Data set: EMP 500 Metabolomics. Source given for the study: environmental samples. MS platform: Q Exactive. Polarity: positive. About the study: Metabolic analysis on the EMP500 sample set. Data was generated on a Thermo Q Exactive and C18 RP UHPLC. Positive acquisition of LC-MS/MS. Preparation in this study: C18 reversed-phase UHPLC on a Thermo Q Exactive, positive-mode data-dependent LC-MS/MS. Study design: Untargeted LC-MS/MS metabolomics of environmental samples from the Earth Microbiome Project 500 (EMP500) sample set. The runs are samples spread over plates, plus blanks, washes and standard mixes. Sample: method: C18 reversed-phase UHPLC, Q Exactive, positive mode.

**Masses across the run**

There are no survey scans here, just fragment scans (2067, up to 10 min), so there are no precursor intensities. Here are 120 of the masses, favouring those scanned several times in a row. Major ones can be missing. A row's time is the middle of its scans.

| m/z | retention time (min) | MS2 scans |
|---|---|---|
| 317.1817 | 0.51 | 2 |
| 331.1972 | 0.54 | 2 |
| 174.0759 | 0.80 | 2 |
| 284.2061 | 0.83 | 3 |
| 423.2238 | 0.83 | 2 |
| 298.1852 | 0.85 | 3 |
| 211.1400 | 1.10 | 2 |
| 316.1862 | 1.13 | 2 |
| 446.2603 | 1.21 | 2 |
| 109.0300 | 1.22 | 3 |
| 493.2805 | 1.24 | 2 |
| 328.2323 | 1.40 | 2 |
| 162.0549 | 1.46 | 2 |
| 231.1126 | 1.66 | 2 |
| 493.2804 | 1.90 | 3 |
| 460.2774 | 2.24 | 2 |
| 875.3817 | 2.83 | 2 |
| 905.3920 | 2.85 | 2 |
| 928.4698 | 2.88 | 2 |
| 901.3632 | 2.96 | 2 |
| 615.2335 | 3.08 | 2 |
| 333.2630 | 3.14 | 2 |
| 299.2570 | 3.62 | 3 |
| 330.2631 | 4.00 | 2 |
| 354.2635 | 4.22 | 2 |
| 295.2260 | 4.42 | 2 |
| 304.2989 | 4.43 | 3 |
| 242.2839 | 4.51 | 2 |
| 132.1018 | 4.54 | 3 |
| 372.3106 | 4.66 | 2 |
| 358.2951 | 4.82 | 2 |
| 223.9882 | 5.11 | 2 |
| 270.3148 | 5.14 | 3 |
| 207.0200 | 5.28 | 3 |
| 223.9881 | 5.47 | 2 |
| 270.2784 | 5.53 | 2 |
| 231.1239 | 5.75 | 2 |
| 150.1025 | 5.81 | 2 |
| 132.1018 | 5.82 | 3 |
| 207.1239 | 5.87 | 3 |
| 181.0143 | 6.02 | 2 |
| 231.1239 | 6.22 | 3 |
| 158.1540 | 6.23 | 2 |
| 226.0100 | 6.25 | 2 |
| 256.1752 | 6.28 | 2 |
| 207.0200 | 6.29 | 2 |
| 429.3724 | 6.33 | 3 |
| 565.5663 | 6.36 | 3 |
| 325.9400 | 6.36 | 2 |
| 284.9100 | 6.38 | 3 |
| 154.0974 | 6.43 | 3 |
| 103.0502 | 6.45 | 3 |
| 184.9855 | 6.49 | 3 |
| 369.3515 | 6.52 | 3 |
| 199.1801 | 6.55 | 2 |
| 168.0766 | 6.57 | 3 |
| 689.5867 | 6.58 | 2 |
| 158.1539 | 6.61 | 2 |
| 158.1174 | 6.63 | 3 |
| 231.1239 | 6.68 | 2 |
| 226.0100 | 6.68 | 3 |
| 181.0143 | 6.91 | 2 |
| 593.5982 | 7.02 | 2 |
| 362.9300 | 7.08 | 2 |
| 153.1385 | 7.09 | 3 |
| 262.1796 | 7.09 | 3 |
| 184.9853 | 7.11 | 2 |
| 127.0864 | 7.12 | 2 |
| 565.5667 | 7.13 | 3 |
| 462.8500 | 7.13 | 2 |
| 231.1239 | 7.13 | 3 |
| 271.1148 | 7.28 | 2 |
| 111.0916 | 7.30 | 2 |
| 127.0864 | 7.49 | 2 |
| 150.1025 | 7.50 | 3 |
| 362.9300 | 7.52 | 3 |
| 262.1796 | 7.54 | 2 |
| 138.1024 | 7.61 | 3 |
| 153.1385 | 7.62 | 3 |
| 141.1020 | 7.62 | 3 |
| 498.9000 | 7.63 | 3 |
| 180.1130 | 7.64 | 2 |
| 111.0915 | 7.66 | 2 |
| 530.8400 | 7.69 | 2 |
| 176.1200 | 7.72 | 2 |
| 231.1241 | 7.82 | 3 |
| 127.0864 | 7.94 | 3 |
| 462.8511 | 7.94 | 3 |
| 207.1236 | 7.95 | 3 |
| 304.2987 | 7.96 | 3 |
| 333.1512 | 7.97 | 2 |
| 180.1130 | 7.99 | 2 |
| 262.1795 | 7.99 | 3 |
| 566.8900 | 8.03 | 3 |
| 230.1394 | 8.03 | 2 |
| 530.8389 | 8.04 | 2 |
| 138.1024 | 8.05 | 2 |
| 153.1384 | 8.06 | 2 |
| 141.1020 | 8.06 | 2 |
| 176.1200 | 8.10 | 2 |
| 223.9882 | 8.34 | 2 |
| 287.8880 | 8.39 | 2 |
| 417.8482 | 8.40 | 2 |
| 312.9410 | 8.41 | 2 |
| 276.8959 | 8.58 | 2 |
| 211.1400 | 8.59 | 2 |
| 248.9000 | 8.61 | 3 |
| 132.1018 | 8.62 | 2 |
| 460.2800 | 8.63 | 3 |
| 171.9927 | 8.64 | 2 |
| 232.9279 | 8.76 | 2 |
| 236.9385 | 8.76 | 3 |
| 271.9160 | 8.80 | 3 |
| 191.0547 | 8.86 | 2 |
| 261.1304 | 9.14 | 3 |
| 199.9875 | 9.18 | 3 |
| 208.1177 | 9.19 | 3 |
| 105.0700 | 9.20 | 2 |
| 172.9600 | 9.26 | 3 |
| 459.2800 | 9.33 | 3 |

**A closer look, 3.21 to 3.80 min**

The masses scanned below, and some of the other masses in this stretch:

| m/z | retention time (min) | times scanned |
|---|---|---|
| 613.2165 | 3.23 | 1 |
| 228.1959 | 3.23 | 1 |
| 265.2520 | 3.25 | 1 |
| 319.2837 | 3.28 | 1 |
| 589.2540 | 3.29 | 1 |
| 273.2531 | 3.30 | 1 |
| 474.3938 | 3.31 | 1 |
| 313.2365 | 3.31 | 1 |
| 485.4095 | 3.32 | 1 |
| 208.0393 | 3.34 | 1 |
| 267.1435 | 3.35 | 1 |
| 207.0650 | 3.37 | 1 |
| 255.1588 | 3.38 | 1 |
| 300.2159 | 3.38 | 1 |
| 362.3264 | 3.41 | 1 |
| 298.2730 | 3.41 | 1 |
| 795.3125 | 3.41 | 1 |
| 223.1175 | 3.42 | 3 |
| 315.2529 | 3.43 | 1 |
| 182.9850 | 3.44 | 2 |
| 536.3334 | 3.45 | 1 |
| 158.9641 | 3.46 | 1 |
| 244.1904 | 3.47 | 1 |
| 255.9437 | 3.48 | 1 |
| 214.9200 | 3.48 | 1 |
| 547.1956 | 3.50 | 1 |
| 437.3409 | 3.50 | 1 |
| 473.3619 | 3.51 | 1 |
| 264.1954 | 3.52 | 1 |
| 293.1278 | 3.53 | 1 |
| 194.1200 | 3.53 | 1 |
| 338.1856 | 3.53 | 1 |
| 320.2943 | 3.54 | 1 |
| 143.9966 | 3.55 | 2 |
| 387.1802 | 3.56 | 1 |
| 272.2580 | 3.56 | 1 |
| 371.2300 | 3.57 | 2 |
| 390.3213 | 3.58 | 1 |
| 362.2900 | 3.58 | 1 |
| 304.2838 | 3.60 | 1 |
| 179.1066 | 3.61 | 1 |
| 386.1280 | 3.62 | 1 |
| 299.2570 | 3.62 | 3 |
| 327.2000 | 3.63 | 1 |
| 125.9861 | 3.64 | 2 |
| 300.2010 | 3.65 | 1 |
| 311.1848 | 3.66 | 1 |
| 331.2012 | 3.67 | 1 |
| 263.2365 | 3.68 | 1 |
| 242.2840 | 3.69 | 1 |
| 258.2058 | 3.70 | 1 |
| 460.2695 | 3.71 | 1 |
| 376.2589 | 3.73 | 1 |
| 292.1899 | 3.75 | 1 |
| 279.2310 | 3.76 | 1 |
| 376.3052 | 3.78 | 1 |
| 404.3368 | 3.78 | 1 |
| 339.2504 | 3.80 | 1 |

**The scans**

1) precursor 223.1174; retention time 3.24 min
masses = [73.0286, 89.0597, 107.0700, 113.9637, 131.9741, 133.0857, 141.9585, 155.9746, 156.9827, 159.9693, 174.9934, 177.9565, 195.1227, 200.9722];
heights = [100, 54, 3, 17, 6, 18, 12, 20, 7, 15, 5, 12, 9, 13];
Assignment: Tentatively 2-[2-[2-(2-hydroxyethoxy)ethoxy]ethoxy]ethyl formate, O=COCCOCCOCCOCCO (C9H18O6, [M+H]+). (p = 0.51). Class: Carboxylic acids and derivatives.
Assigned peaks: m/z 195.1227 C8H19O5+ loss of CO; m/z 133.0857 C6H13O3+ loss of C3H6O3; m/z 89.0597 C4H9O2+; m/z 73.0286 C3H5O2+
Possible structures for C9H18O6 [M+H]+ (probability): 2-[2-[2-(2-hydroxyethoxy)ethoxy]ethoxy]ethyl formate, O=COCCOCCOCCOCCO: 0.51; not listed: 0.49

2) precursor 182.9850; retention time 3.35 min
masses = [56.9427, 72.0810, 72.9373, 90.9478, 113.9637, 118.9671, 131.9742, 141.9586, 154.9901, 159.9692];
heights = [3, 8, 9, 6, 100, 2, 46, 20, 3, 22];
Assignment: Reads as inorganic or metal-containing ion. (p = 0.80)

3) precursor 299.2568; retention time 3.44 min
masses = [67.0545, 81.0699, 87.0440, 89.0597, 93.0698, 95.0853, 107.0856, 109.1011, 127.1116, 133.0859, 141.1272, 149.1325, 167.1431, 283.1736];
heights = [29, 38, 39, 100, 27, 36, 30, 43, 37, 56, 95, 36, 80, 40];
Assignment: Ion C18H35O3+, likely [M+H]+ of C18H34O3; structure open. (p = 0.82).
Assigned peaks: m/z 167.1431 C11H19O+; m/z 149.1325 C11H17+; m/z 141.1272 C9H17O+; m/z 127.1116 C8H15O+; m/z 109.1011 C8H13+; m/z 107.0856 C8H11+; m/z 95.0853 C7H11+; m/z 93.0698 C7H9+; m/z 87.0440 C4H7O2+; m/z 81.0699 C6H9+; m/z 67.0545 C5H7+

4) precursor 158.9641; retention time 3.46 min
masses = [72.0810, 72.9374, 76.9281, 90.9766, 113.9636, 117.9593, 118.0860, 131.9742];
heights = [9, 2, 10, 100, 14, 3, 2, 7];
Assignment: Reads as salt cluster ion. (p = 0.80)

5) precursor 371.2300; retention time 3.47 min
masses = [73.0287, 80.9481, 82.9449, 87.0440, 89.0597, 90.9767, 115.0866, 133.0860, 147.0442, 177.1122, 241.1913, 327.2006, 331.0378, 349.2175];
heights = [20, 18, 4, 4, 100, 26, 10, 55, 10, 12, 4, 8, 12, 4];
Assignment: Low-mass fragments fit 133.0860 C6H13O3+, 115.0866 C5H11N2O+, 89.0597 C4H9O2+, 73.0287 C3H5O2+. Possible markers: 133.0860 (polyethylene glycol unit), 89.0597 (polyethylene glycol unit).

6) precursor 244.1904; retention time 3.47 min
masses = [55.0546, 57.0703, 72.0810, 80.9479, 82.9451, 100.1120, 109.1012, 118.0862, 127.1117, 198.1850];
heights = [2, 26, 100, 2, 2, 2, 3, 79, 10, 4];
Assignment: Ion C13H26NO3+, likely [M+H]+ of C13H25NO3; structure open. (p = 1.00). Class: Carboxylic acids and derivatives.
Assigned peaks: m/z 198.1850 C12H24NO+ loss of CH2O2; m/z 127.1117 C8H15O+; m/z 118.0862 C5H12NO2+; m/z 72.0810 C4H10N+; m/z 57.0703 C4H9+
Possible structures for C13H25NO3 [M+H]+ (probability): 2-(octanoylamino)pentanoic acid, CCCCCCCC(=O)NC(CCC)C(=O)O: 0.43; Val-C8:0, CCCCCCCC(=O)NC(C(=O)O)C(C)C: 0.11; not listed: 0.46

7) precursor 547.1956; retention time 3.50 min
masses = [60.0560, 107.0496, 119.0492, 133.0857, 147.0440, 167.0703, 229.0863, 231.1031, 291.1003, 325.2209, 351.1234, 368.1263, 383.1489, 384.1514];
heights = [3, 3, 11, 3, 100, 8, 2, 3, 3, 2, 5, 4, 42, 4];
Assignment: Ion C31H31O9+, likely [M+H]+ of C31H30O9; structure open. (p = 0.73).
Assigned peaks: m/z 383.1489 C22H23O6+; m/z 351.1234 C21H19O5+; m/z 167.0703 C9H11O3+; m/z 147.0440 C9H7O2+; m/z 119.0492 C8H7O+

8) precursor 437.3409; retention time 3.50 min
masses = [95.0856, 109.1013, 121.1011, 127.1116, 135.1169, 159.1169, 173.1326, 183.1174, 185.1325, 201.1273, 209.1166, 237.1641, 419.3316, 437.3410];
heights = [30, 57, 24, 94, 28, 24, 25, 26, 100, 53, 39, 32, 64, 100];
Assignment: The ion is C30H45O2+. (p = 1.00).
Assigned peaks: m/z 437.3410 C30H45O2+ (precursor); m/z 419.3316 C30H43O+ loss of H2O; m/z 237.1641 C18H21+; m/z 201.1273 C14H17O+; m/z 185.1325 C14H17+; m/z 183.1174 C14H15+; m/z 173.1326 C13H17+; m/z 159.1169 C12H15+; m/z 135.1169 C10H15+; m/z 127.1116 C8H15O+; m/z 121.1011 C9H13+; m/z 109.1013 C8H13+; m/z 95.0856 C7H11+

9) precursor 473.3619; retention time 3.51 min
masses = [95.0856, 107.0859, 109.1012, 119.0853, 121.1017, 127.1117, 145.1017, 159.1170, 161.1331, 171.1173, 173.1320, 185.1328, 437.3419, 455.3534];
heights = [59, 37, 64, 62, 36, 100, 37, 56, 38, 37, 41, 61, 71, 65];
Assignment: The ion is C30H49O4+. (p = 1.00).
Assigned peaks: m/z 455.3534 C30H47O3+ loss of H2O; m/z 437.3419 C30H45O2+ loss of 2 H2O; m/z 185.1328 C14H17+; m/z 173.1320 C13H17+; m/z 171.1173 C13H15+; m/z 161.1331 C12H17+; m/z 159.1170 C12H15+; m/z 145.1017 C11H13+; m/z 127.1117 C8H15O+; m/z 121.1017 C9H13+; m/z 119.0853 C9H11+; m/z 109.1012 C8H13+; m/z 107.0859 C8H11+; m/z 95.0856 C7H11+

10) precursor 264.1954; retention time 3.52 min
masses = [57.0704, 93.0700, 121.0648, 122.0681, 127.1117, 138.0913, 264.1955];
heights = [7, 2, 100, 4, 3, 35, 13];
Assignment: [M+H]+ of C16H25NO2; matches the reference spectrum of CCCCCCCC(=O)NCCc1ccc(O)cc1.
Assigned peaks: m/z 264.1955 C16H26NO2+ (precursor); m/z 138.0913 C8H12NO+; m/z 127.1117 C8H15O+; m/z 121.0648 C8H9O+; m/z 93.0700 C7H9+; m/z 57.0704 C4H9+ from *CCCC

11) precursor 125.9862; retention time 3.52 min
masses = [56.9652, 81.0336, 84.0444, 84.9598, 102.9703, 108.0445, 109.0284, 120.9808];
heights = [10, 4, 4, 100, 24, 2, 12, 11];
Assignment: Likely calcium adduct ion: CaC3H4NO2+. (p = 0.65)

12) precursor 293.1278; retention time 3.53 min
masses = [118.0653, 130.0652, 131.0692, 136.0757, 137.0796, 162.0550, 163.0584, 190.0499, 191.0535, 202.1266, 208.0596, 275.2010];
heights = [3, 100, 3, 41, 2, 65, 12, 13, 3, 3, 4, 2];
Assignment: Ion C18H17N2O2+, likely [M+H]+ of C18H16N2O2; structure open. (p = 0.98).
Assigned peaks: m/z 162.0550 C9H8NO2+; m/z 136.0757 C8H10NO+; m/z 130.0652 C9H8N+
Possible structures for C18H16N2O2 [M+H]+ (probability): N-(2-acetylphenyl)-2-(1H-indol-3-yl)acetamide, CC(=O)c1ccccc1NC(=O)Cc1c[nH]c2ccccc12: 0.10; N-(4-acetylphenyl)-2-(1H-indol-3-yl)acetamide, CC(=O)c1ccc(NC(=O)Cc2c[nH]c3ccccc23)cc1: 0.05; not listed: 0.85

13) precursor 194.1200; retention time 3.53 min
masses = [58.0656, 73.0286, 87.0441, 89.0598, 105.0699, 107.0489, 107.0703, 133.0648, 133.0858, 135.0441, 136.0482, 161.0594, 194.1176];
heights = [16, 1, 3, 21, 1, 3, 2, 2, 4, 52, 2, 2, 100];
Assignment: Ion C11H16NO2+, likely [M+H]+ of C11H15NO2; structure open. (p = 0.83).
Assigned peaks: m/z 194.1176 C11H16NO2+ (precursor); m/z 135.0441 C8H7O2+ loss of C3H9N; m/z 107.0489 C7H7O+ loss of C4H9NO; m/z 87.0441 C4H7O2+; m/z 58.0656 C3H8N+
Possible structures for C11H15NO2 [M+H]+ (probability): Butyl 4-aminobenzoate, CCCCOC(=O)c1ccc(N)cc1: 0.20; pentyl pyridine-4-carboxylate, CCCCCOC(=O)c1ccncc1: 0.04; not listed: 0.76

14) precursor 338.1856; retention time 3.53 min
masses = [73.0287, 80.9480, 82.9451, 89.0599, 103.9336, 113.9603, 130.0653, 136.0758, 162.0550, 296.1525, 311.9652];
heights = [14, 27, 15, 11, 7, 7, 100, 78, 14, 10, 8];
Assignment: Ion C20H24N3O2+, likely [M+H]+ of C20H23N3O2; structure open. (p = 0.82).
Assigned peaks: m/z 296.1525 C18H20N2O2+•; m/z 162.0550 C9H8NO2+; m/z 136.0758 C8H10NO+; m/z 130.0653 C9H8N+; m/z 73.0287 C3H5O2+

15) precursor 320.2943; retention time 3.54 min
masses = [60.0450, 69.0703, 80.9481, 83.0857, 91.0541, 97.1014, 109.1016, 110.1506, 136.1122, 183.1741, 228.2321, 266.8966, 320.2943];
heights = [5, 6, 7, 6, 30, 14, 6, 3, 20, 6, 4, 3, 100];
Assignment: The ion is C21H38NO+. (p = 1.00). Class: Benzene and substituted derivatives.
Assigned peaks: m/z 320.2943 C21H38NO+ (precursor); m/z 228.2321 C14H30NO+ loss of C7H8; m/z 183.1741 C12H23O+; m/z 136.1122 C9H14N+; m/z 109.1016 C8H13+; m/z 97.1014 C7H13+; m/z 91.0541 C7H7+; m/z 83.0857 C6H11+; m/z 69.0703 C5H9+; m/z 60.0450 C2H6NO+

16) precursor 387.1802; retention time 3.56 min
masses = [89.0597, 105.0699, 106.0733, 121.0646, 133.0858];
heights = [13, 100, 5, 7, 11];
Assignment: Ion C22H27O6+, likely [M+H]+ of C22H26O6; structure open. (p = 0.88).
Assigned peaks: m/z 121.0646 C8H9O+; m/z 105.0699 C8H9+
Possible structures for C22H26O6 [M+H]+ (probability): Cc1ccc(C2OC3COC(c4ccc(C)cc4)OC3C(C(O)CO)O2)cc1: 0.45; CC1(c2ccccc2)OC2COC(C)(c3ccccc3)OC2C(C(O)CO)O1: 0.06; Cc1ccc(COC2OC3COC(c4ccc(C)cc4)OC3C(O)C2O)cc1: 0.06; Cc1ccc(C2OCC(C3OC(c4ccc(C)cc4)OC3C(O)CO)O2)cc1: 0.05; Tofogliflozin, CCc1ccc(Cc2ccc3c(c2)C2(OC3)OC(CO)C(O)C(O)C2O)cc1: 0.04; not listed: 0.34

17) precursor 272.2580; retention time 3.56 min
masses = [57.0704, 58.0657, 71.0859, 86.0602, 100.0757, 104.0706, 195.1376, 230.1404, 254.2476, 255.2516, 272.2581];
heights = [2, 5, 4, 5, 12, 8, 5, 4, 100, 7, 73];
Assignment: Ion C16H34NO2+, likely [M+H]+ of C16H33NO2; structure open. (p = 0.80).
Assigned peaks: m/z 272.2581 C16H34NO2+ (precursor); m/z 254.2476 C16H32NO+ loss of H2O; m/z 104.0706 C4H10NO2+; m/z 100.0757 C5H10NO+; m/z 86.0602 C4H8NO+; m/z 71.0859 C5H11+; m/z 58.0657 C3H8N+
Possible structures for C16H33NO2 [M+H]+ (probability): CCCCCCCCCCCCN1CCOC(O)C1 (in silico): 0.11; not listed: 0.89

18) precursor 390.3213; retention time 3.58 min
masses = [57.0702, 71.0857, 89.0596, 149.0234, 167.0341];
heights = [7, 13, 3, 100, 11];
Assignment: Ion C21H44NO5+, likely [M+NH4]+ of C21H40O5; structure open.

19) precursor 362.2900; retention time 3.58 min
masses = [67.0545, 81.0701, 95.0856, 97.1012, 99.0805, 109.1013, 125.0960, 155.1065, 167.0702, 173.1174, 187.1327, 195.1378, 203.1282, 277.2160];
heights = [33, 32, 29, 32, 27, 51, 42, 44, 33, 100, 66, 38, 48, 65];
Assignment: Ion C19H40NO5+, likely [M+NH4]+ of C19H36O5; structure open. (p = 0.97). Class: Fatty Acyls.
Assigned peaks: m/z 277.2160 C18H29O2+; m/z 203.1282 C10H19O4+; m/z 195.1378 C12H19O2+; m/z 187.1327 C10H19O3+; m/z 173.1174 C9H17O3+; m/z 167.0702 C9H11O3+; m/z 155.1065 C9H15O2+; m/z 125.0960 C8H13O+; m/z 109.1013 C8H13+; m/z 99.0805 C6H11O+; m/z 97.1012 C7H13+; m/z 95.0856 C7H11+; m/z 81.0701 C6H9+; m/z 67.0545 C5H7+

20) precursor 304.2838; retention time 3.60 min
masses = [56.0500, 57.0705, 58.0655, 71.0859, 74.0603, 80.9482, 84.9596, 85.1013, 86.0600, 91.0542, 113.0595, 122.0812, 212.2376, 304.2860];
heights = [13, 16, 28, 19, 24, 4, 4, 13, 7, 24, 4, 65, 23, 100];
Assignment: [M+H]+ of C17H37NO3; a weak lead is N,N-bis(2-hydroxyethyl)tridecan-1-amine oxide, CCCCCCCCCCCCC[N+]([O-])(CCO)CCO or something close to it. (p = 0.53).
Assigned peaks: m/z 304.2860 C17H38NO3+ (precursor); m/z 212.2376 C14H30N+ loss of C3H8O3; m/z 122.0812 C4H12NO3+; m/z 113.0595 C6H9O2+; m/z 91.0542 C7H7+; m/z 86.0600 C4H8NO+; m/z 85.1013 C6H13+; m/z 74.0603 C3H8NO+; m/z 71.0859 C5H11+; m/z 58.0655 C3H8N+; m/z 57.0705 C4H9+; m/z 56.0500 C3H6N+

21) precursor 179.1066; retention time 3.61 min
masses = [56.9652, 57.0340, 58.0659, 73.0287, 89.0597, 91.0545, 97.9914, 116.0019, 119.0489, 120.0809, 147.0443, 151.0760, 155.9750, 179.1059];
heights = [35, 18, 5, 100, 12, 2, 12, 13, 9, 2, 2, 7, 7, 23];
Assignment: Ion C11H15O2+, likely [M+H]+ of C11H14O2; structure open. (p = 0.83).
Assigned peaks: m/z 179.1059 C11H15O2+ (precursor); m/z 151.0760 C9H11O2+ loss of C2H4; m/z 119.0489 C8H7O+ loss of C3H8O; m/z 73.0287 C3H5O2+; m/z 57.0340 C3H5O+

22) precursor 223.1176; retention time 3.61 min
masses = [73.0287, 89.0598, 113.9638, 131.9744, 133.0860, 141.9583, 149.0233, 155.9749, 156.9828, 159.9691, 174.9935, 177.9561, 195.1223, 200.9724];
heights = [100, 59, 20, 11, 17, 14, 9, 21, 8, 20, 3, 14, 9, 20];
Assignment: Tentatively 2-[2-[2-(2-hydroxyethoxy)ethoxy]ethoxy]ethyl formate, O=COCCOCCOCCOCCO (C9H18O6, [M+H]+). (p = 0.51). Class: Carboxylic acids and derivatives.
Assigned peaks: m/z 195.1223 C8H19O5+ loss of CO; m/z 133.0860 C6H13O3+ loss of C3H6O3; m/z 89.0598 C4H9O2+; m/z 73.0287 C3H5O2+
Possible structures for C9H18O6 [M+H]+ (probability): 2-[2-[2-(2-hydroxyethoxy)ethoxy]ethoxy]ethyl formate, O=COCCOCCOCCOCCO: 0.51; not listed: 0.49

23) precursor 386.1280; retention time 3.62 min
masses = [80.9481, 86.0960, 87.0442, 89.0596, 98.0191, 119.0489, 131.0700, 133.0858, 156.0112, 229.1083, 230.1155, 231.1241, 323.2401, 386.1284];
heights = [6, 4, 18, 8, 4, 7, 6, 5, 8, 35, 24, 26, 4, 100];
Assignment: Ion C18H20N5O3S+, likely [M+H]+ of C18H19N5O3S; structure open. (p = 0.93). Class: Benzene and substituted derivatives.
Assigned peaks: m/z 386.1284 C18H20N5O3S+ (precursor); m/z 231.1241 C12H15N4O+; m/z 230.1155 C12H14N4O+•; m/z 229.1083 C12H13N4O+; m/z 156.0112 C6H6NO2S+; m/z 131.0700 C6H11O3+; m/z 119.0489 C8H7O+; m/z 87.0442 C4H7O2+; m/z 86.0960 C5H12N+

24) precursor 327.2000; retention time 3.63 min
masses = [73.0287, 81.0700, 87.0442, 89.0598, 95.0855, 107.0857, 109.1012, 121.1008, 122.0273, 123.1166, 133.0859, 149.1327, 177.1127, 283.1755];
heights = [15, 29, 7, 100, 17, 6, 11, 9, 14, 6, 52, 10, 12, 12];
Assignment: Likely heptaethylene glycol, OCCOCCOCCOCCOCCOCCOCCO (C14H30O8, [M+H]+). (p = 0.83).
Assigned peaks: m/z 283.1755 C12H27O7+ loss of C2H4O; m/z 177.1127 C8H17O4+ from *CCOCCOCCOCCO; m/z 149.1327 C11H17+; m/z 133.0859 C6H13O3+ from *CCOCCOCCO; m/z 123.1166 C9H15+; m/z 121.1008 C9H13+; m/z 109.1012 C8H13+; m/z 107.0857 C8H11+; m/z 95.0855 C7H11+; m/z 89.0598 C4H9O2+ from *CCOCCO; m/z 87.0442 C4H7O2+; m/z 81.0700 C6H9+; m/z 73.0287 C3H5O2+
Possible structures for C14H30O8 [M+H]+ (probability): heptaethylene glycol, OCCOCCOCCOCCOCCOCCOCCO: 0.83; not listed: 0.17

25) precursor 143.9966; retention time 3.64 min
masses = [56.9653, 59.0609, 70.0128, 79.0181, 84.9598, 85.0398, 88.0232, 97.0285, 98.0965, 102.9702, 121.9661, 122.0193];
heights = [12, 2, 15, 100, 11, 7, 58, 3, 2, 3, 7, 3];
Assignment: Low-mass fragments fit 79.0181 C5H3O+.

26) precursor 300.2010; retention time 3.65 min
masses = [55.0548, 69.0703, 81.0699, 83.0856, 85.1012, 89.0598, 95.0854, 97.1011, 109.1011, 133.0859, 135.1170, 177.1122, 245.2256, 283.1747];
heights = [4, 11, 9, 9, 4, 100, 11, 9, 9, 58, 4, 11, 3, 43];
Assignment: Likely Hexaethylene glycol, OCCOCCOCCOCCOCCOCCO (C12H26O7, [M+NH4]+). (p = 0.70). Class: Organooxygen compounds.
Assigned peaks: m/z 283.1747 C12H27O7+ loss of NH3; m/z 135.1170 C10H15+; m/z 133.0859 C6H13O3+ from *CCOCCOCCO; m/z 109.1011 C8H13+; m/z 97.1011 C7H13+; m/z 95.0854 C7H11+; m/z 89.0598 C4H9O2+ from *CCOCCO; m/z 83.0856 C6H11+; m/z 81.0699 C6H9+; m/z 69.0703 C5H9+
Possible structures for C12H26O7 [M+NH4]+ (probability): Hexaethylene glycol, OCCOCCOCCOCCOCCOCCO: 0.70; not listed: 0.30

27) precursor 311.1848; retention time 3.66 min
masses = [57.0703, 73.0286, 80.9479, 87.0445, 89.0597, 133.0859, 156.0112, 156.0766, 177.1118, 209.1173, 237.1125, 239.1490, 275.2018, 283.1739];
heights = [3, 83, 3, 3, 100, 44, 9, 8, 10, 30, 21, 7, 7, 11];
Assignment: Ion C17H27O5+, likely [M+H]+ of C17H26O5; structure open. A better scan would help confirm this. (p = 0.76).
Assigned peaks: m/z 237.1125 C13H17O4+ loss of C4H10O; m/z 209.1173 C12H17O3+; m/z 73.0286 C3H5O2+

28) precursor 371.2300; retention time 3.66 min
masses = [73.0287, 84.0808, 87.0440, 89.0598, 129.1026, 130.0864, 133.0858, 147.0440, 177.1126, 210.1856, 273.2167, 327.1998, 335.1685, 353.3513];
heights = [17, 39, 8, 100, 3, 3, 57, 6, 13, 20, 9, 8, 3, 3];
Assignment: Low-mass fragments fit 133.0858 C6H13O3+, 89.0598 C4H9O2+, 87.0440 C4H7O2+, 84.0808 C5H10N+, 73.0287 C3H5O2+. Possible markers: 133.0858 (polyethylene glycol unit), 89.0598 (polyethylene glycol unit), 84.0808 (lysine or pipecolate immonium).

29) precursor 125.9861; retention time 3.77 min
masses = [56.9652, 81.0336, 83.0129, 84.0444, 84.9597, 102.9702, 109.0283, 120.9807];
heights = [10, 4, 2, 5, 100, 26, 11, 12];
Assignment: Likely calcium adduct ion: CaC3H4NO2+. (p = 0.65)

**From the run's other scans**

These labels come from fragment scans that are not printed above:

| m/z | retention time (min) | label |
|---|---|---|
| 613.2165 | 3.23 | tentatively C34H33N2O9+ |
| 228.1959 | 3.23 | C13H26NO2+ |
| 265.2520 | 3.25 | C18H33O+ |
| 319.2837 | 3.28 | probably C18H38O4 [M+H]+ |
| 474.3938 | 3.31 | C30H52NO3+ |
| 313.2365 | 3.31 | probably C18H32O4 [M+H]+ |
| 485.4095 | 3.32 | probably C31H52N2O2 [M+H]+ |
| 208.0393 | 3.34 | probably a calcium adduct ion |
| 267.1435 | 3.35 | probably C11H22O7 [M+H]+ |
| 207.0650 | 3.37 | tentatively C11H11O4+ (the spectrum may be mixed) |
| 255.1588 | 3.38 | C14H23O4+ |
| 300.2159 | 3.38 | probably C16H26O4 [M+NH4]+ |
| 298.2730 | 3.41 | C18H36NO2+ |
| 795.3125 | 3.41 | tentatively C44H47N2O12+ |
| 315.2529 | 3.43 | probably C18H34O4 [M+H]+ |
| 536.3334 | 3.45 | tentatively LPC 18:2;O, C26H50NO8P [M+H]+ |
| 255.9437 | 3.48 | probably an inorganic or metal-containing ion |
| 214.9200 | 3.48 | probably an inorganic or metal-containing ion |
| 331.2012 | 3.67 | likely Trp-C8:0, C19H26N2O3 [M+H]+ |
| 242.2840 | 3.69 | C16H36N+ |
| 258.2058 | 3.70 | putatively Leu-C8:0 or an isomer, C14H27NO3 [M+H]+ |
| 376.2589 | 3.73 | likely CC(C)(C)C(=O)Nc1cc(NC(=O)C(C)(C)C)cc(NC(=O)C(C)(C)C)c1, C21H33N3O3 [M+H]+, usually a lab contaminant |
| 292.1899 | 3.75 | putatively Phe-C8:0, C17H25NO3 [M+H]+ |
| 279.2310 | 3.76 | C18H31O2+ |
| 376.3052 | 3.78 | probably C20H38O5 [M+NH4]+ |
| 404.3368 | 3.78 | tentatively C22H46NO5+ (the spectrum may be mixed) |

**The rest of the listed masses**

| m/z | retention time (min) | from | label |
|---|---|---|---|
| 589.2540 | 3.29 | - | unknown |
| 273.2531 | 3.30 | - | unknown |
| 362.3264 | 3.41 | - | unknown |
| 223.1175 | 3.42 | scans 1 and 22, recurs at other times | tentatively 2-[2-[2-(2-hydroxyethoxy)ethoxy]ethoxy]ethyl formate, C9H18O6 [M+H]+, usually a lab contaminant (perhaps background, or a peak's tail) |
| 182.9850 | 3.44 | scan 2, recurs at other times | probably an inorganic or metal-containing ion (perhaps background, or a peak's tail) |
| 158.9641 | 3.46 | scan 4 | probably a salt cluster ion |
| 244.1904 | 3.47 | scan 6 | probably C13H25NO3 [M+H]+ |
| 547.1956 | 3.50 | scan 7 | probably C31H30O9 [M+H]+ |
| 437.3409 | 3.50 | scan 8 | C30H45O2+ |
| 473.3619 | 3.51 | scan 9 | C30H49O4+ |
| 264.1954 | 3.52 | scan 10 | putatively CCCCCCCC(=O)NCCc1ccc(O)cc1, C16H25NO2 [M+H]+ |
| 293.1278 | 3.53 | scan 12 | probably C18H16N2O2 [M+H]+ |
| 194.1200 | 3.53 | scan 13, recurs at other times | probably C11H15NO2 [M+H]+ (perhaps background, or a peak's tail) |
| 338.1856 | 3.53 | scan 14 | probably C20H23N3O2 [M+H]+ |
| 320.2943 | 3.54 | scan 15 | C21H38NO+ |
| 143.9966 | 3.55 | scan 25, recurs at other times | unknown (perhaps background, or a peak's tail) |
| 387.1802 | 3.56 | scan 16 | probably C22H26O6 [M+H]+ |
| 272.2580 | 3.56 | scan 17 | probably C16H33NO2 [M+H]+ |
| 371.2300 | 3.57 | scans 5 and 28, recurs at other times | unknown (perhaps background, or a peak's tail) |
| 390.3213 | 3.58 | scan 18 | probably C21H40O5 [M+NH4]+ |
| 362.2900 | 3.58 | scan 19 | probably C19H36O5 [M+NH4]+ |
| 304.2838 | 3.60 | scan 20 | tentatively N,N-bis(2-hydroxyethyl)tridecan-1-amine oxide or an isomer, C17H37NO3 [M+H]+, usually a lab contaminant |
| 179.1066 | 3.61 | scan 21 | probably C11H14O2 [M+H]+ |
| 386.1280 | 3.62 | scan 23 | probably C18H19N5O3S [M+H]+ |
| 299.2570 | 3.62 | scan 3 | probably C18H34O3 [M+H]+ |
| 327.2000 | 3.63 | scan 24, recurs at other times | likely heptaethylene glycol, C14H30O8 [M+H]+, usually a lab contaminant (perhaps background, or a peak's tail) |
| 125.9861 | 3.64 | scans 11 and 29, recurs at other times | probably a calcium adduct ion (perhaps background, or a peak's tail) |
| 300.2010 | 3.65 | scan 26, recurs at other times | likely Hexaethylene glycol, C12H26O7 [M+NH4]+, usually a lab contaminant (perhaps background, or a peak's tail) |
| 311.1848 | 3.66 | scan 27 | probably C17H26O5 [M+H]+ |
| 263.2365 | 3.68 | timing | probably [M+H-2H2O]+ of the molecule that gives 299.2570 (C18H34O3) |
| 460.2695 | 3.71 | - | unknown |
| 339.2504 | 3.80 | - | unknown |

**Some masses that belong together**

- At 3.62 min, 2 masses probably come from one molecule, C18H34O3: 299.2570 [M+H]+ and 263.2365 [M+H-2H2O]+.